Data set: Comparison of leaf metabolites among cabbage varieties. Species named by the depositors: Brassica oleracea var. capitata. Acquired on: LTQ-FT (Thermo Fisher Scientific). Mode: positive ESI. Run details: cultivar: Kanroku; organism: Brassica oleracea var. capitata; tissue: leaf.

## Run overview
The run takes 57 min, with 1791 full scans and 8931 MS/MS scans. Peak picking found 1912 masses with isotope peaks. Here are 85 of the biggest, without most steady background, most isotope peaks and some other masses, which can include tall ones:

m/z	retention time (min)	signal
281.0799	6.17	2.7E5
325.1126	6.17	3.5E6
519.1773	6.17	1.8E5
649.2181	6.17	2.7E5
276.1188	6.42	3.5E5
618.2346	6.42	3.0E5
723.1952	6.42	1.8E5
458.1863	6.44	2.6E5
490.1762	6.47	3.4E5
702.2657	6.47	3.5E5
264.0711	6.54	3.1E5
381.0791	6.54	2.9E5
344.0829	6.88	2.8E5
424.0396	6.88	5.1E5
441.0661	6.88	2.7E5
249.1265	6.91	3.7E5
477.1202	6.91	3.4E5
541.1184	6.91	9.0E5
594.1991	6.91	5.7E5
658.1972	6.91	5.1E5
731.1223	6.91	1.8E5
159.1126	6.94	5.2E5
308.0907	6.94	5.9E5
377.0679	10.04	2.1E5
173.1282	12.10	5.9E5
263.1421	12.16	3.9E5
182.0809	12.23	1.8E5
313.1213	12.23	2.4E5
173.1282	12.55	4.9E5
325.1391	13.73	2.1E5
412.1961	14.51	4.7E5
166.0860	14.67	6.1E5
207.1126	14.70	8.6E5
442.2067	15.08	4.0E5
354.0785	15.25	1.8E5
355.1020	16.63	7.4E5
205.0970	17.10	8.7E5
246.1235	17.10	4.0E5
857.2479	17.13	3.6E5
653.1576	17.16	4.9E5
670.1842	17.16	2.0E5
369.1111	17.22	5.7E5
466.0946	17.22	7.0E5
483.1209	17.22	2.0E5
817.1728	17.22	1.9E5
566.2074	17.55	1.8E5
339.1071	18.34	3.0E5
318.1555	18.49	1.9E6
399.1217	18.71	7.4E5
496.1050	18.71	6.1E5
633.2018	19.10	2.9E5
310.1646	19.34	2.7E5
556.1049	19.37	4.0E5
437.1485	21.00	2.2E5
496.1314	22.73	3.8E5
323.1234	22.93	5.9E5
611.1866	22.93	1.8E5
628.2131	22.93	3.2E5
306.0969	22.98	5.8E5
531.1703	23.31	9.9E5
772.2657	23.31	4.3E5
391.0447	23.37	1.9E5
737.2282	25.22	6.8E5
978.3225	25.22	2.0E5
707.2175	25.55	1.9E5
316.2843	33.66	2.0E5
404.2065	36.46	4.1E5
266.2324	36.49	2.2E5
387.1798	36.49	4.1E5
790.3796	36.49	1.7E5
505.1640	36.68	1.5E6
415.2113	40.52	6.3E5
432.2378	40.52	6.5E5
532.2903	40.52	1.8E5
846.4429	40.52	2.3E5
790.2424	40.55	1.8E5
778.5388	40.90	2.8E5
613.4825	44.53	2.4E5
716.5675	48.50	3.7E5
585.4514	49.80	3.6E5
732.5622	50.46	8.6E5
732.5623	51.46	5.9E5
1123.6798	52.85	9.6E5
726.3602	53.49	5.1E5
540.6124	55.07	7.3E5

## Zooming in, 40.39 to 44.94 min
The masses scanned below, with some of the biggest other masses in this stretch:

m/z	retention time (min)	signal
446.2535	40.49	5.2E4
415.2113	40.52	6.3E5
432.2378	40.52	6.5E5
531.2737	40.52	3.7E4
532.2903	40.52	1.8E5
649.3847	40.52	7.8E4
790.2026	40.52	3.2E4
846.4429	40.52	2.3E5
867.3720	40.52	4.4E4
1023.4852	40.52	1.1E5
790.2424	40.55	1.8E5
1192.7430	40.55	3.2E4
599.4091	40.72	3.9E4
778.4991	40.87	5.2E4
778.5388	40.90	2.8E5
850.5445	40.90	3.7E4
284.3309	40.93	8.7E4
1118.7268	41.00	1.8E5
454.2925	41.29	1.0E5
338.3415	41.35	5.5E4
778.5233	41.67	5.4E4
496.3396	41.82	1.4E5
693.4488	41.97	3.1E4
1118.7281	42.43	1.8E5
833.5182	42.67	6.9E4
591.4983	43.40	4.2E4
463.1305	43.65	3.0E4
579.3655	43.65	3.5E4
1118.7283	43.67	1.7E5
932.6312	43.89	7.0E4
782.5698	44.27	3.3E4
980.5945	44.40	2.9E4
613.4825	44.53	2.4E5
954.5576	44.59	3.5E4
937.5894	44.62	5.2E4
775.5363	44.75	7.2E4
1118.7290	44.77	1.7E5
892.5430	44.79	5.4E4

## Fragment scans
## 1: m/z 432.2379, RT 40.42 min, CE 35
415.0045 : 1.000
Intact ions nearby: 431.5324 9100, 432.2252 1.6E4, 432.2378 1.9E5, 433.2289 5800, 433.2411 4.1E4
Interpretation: Ion formula probably C24H34NO6+. This scan alone may not settle the call. Some main peaks are unassigned, so the spectrum may be mixed.

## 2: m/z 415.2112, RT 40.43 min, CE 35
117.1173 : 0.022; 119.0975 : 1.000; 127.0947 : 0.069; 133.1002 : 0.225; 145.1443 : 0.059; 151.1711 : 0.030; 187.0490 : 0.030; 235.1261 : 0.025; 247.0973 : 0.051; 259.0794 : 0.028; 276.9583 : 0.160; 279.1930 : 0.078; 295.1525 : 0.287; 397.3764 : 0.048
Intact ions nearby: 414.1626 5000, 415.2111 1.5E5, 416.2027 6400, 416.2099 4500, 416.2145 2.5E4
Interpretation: Ion formula probably C24H31O6+. This ion alone may not settle the call. Some main peaks are unassigned, so the spectrum may be mixed.

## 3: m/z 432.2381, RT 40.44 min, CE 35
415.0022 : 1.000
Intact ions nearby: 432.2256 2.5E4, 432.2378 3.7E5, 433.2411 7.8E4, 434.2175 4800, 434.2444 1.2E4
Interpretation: Ion formula probably C24H34NO6+. This scan alone may not settle the call. Some main peaks are unassigned, so the spectrum may be mixed.

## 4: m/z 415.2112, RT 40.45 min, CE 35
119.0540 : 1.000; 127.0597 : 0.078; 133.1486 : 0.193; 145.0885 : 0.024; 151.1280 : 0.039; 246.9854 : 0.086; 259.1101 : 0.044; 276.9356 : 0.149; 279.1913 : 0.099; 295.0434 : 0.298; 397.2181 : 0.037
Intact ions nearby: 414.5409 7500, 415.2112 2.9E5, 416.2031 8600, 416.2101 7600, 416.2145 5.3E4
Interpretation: Ion formula probably C24H31O6+. This ion alone may not settle the call.

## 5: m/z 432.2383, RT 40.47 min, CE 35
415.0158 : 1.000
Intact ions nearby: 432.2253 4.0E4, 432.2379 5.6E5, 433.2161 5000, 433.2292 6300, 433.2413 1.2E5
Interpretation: Ion formula probably C24H34NO6+. This scan alone may not settle the call. Some main peaks are unassigned, so the spectrum may be mixed.

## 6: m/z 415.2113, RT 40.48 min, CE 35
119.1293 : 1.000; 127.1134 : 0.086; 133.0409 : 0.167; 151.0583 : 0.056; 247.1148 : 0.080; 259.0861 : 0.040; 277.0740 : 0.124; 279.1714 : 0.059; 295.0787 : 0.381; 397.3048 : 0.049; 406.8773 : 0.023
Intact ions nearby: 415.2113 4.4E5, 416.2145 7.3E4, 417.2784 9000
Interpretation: Ion formula probably C24H31O6+. This ion alone may not settle the call. Some main peaks are unassigned, so the spectrum may be mixed.

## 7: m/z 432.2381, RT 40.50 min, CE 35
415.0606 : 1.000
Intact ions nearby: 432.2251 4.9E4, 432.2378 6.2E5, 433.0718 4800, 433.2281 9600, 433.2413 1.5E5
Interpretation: Ion formula probably C24H34NO6+. This scan alone may not settle the call. Some main peaks are unassigned, so the spectrum may be mixed.

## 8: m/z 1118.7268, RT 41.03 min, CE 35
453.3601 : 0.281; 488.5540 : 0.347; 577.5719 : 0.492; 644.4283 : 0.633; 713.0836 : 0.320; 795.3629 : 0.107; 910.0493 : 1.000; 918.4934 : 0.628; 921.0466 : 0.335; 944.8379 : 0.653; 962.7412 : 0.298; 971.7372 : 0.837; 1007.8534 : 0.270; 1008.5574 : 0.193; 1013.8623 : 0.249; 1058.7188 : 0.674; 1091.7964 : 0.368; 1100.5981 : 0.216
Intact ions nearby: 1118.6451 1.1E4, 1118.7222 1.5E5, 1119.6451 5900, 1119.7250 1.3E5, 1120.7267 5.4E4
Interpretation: Ion formula probably C60H96N9O11+. This ion alone may not settle the call. Some main peaks are unassigned, so the spectrum may be mixed.

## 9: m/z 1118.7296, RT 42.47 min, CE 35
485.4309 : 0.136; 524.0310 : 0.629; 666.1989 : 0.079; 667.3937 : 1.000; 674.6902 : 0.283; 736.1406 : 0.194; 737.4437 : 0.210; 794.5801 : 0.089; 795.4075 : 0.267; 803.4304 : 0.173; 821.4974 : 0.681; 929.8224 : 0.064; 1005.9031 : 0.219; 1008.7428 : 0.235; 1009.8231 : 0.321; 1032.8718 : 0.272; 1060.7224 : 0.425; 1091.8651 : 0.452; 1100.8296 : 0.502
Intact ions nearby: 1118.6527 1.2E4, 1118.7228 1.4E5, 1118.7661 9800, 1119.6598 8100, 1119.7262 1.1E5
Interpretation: Ion formula probably C60H96N9O11+. This ion alone may not settle the call.
Assigned peaks:
  674.6902 C44H88N3O+
  795.4075 C39H55N8O10+
  1060.7224 C58H94N9O9+ (C2H2O2 lost)

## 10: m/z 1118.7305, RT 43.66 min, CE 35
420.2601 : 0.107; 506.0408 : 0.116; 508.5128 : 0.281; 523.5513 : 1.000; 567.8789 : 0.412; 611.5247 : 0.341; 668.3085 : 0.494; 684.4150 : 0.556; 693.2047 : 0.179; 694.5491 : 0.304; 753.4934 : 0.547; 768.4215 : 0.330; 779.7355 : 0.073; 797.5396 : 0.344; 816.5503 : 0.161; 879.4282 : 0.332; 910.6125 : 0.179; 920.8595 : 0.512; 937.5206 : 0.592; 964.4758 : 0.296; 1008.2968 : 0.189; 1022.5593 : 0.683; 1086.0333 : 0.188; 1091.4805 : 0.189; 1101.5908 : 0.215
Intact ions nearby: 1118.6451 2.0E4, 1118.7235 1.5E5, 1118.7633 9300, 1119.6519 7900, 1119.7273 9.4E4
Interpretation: Ion formula probably C60H96N9O11+. This ion alone may not settle the call. Some main peaks are unassigned, so the spectrum may be mixed.

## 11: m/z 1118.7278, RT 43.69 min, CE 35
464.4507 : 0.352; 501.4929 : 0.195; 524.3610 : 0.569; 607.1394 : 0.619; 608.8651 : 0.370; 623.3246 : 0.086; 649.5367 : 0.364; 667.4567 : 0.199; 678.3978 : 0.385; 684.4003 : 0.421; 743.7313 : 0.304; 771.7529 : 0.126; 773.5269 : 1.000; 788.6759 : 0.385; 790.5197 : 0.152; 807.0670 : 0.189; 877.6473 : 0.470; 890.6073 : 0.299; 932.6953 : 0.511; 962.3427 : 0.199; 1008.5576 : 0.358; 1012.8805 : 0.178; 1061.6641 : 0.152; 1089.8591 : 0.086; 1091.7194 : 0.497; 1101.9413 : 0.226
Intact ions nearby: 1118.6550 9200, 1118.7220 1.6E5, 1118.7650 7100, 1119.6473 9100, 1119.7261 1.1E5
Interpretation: Ion formula probably C60H96N9O11+. This ion alone may not settle the call.
Assigned peaks:
  464.4507 C30H58NO2+
  1061.6641 C57H89N8O11+ (C3H7N lost)
  1091.7194 C59H95N8O11+ (HCN lost)

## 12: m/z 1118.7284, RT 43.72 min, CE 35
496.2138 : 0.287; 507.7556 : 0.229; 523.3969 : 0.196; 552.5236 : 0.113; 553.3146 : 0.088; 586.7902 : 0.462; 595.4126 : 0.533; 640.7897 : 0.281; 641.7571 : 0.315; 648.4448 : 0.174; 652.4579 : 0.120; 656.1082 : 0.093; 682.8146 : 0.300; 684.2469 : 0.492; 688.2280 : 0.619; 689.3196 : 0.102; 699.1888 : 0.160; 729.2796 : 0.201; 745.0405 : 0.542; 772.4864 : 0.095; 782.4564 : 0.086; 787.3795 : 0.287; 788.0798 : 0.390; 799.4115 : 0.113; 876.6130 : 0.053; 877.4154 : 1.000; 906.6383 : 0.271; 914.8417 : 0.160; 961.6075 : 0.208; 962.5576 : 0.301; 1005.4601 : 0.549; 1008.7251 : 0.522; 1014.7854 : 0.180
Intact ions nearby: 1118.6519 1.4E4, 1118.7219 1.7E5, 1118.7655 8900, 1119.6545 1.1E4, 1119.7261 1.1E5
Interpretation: Ion formula probably C60H96N9O11+. This ion alone may not settle the call. Some main peaks are unassigned, so the spectrum may be mixed.

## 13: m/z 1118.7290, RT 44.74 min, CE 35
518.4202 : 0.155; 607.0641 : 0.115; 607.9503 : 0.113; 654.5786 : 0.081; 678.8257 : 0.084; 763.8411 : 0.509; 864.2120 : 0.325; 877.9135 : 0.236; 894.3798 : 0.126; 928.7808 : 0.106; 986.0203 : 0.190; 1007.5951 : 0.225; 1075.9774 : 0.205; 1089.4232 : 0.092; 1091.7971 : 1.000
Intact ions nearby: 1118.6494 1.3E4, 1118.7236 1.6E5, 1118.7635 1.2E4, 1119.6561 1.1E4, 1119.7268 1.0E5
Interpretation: Ion formula probably C60H96N9O11+. This ion alone may not settle the call. Some main peaks are unassigned, so the spectrum may be mixed.

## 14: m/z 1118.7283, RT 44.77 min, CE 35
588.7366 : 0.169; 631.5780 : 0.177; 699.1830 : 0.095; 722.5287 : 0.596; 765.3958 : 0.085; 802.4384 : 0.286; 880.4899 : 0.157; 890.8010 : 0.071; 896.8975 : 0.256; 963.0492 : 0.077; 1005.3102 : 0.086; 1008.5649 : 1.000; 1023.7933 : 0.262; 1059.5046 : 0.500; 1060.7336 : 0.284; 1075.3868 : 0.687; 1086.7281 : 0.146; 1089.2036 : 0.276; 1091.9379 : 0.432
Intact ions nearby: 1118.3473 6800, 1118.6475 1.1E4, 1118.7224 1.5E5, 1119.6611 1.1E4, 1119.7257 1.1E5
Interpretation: Ion formula probably C60H96N9O11+. This ion alone may not settle the call. Some main peaks are unassigned, so the spectrum may be mixed.

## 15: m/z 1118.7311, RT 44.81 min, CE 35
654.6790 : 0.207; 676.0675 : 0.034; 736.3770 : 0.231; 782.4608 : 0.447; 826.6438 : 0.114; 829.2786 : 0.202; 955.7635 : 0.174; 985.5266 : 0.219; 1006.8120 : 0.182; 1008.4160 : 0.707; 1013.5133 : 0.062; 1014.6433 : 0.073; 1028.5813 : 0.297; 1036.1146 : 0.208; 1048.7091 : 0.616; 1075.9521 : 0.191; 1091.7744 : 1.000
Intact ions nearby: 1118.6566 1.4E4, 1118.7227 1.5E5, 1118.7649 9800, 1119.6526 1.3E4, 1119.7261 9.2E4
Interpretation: Ion formula probably C60H96N9O11+. This ion alone may not settle the call. Some main peaks are unassigned, so the spectrum may be mixed.

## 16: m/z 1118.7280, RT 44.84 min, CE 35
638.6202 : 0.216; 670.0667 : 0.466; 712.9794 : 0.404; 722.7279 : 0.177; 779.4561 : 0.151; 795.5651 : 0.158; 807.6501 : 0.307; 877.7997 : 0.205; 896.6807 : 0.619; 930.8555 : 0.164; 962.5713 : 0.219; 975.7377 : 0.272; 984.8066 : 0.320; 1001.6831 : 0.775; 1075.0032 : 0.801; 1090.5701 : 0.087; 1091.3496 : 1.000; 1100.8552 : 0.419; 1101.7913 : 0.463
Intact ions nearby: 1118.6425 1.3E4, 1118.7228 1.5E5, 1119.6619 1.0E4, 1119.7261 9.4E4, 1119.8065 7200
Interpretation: Ion formula probably C60H96N9O11+. This ion alone may not settle the call. Some main peaks are unassigned, so the spectrum may be mixed.

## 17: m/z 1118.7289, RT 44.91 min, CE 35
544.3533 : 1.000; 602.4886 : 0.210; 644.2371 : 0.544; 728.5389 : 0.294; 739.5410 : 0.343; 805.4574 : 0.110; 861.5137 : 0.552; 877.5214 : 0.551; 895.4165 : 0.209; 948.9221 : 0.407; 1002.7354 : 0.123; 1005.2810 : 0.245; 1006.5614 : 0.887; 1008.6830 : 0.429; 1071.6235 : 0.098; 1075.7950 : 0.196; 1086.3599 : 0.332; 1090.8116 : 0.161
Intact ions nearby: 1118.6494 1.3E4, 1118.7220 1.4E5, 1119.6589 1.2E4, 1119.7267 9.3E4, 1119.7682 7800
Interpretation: Ion formula probably C60H96N9O11+. This ion alone may not settle the call. Some main peaks are unassigned, so the spectrum may be mixed.

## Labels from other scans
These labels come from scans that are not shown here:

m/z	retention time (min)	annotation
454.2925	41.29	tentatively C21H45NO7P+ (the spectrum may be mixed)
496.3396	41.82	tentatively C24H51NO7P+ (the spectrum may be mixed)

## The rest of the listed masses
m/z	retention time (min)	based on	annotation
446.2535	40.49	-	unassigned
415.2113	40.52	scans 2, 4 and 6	tentatively C24H31O6+ (the spectrum may be mixed)
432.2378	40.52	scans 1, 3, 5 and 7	tentatively C24H34NO6+ (the spectrum may be mixed), which with 846.4429 and 867.3720 fits [M+NH4]+ of C24H30O6
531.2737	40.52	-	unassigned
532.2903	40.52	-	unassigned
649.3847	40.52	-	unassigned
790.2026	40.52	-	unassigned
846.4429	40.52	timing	probably [2M+NH4]+ of the molecule that gives 432.2378 (tentatively C24H30O6)
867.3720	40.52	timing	probably [2M+K]+ of the molecule that gives 432.2378 (tentatively C24H30O6)
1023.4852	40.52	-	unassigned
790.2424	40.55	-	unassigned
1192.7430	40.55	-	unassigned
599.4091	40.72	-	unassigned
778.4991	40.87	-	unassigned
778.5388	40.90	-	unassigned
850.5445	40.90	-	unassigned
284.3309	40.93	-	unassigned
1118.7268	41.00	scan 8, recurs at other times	tentatively C60H96N9O11+ (the spectrum may be mixed) (perhaps background, or a peak's tail)
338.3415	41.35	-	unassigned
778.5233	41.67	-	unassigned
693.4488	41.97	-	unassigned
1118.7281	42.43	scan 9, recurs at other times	tentatively C60H96N9O11+ (perhaps background, or a peak's tail)
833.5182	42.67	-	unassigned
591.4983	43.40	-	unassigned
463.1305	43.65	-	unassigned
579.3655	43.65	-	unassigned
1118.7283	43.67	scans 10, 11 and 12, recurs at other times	tentatively C60H96N9O11+ (the spectrum may be mixed) (perhaps background, or a peak's tail)
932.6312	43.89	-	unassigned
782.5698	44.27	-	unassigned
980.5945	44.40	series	likely a PEG-type polymer or detergent, one of a series 44.026 Da apart in neutral mass
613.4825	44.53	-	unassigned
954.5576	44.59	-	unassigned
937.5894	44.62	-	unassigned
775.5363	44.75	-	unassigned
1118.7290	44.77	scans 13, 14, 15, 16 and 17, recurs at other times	tentatively C60H96N9O11+ (the spectrum may be mixed) (perhaps background, or a peak's tail)
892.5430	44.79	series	likely a PEG-type polymer or detergent, one of a series 44.026 Da apart in neutral mass

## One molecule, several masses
- At 40.52 min, 3 masses probably come from one molecule, C24H30O6: 432.2378 [M+NH4]+, 846.4429 [2M+NH4]+ and 867.3720 [2M+K]+.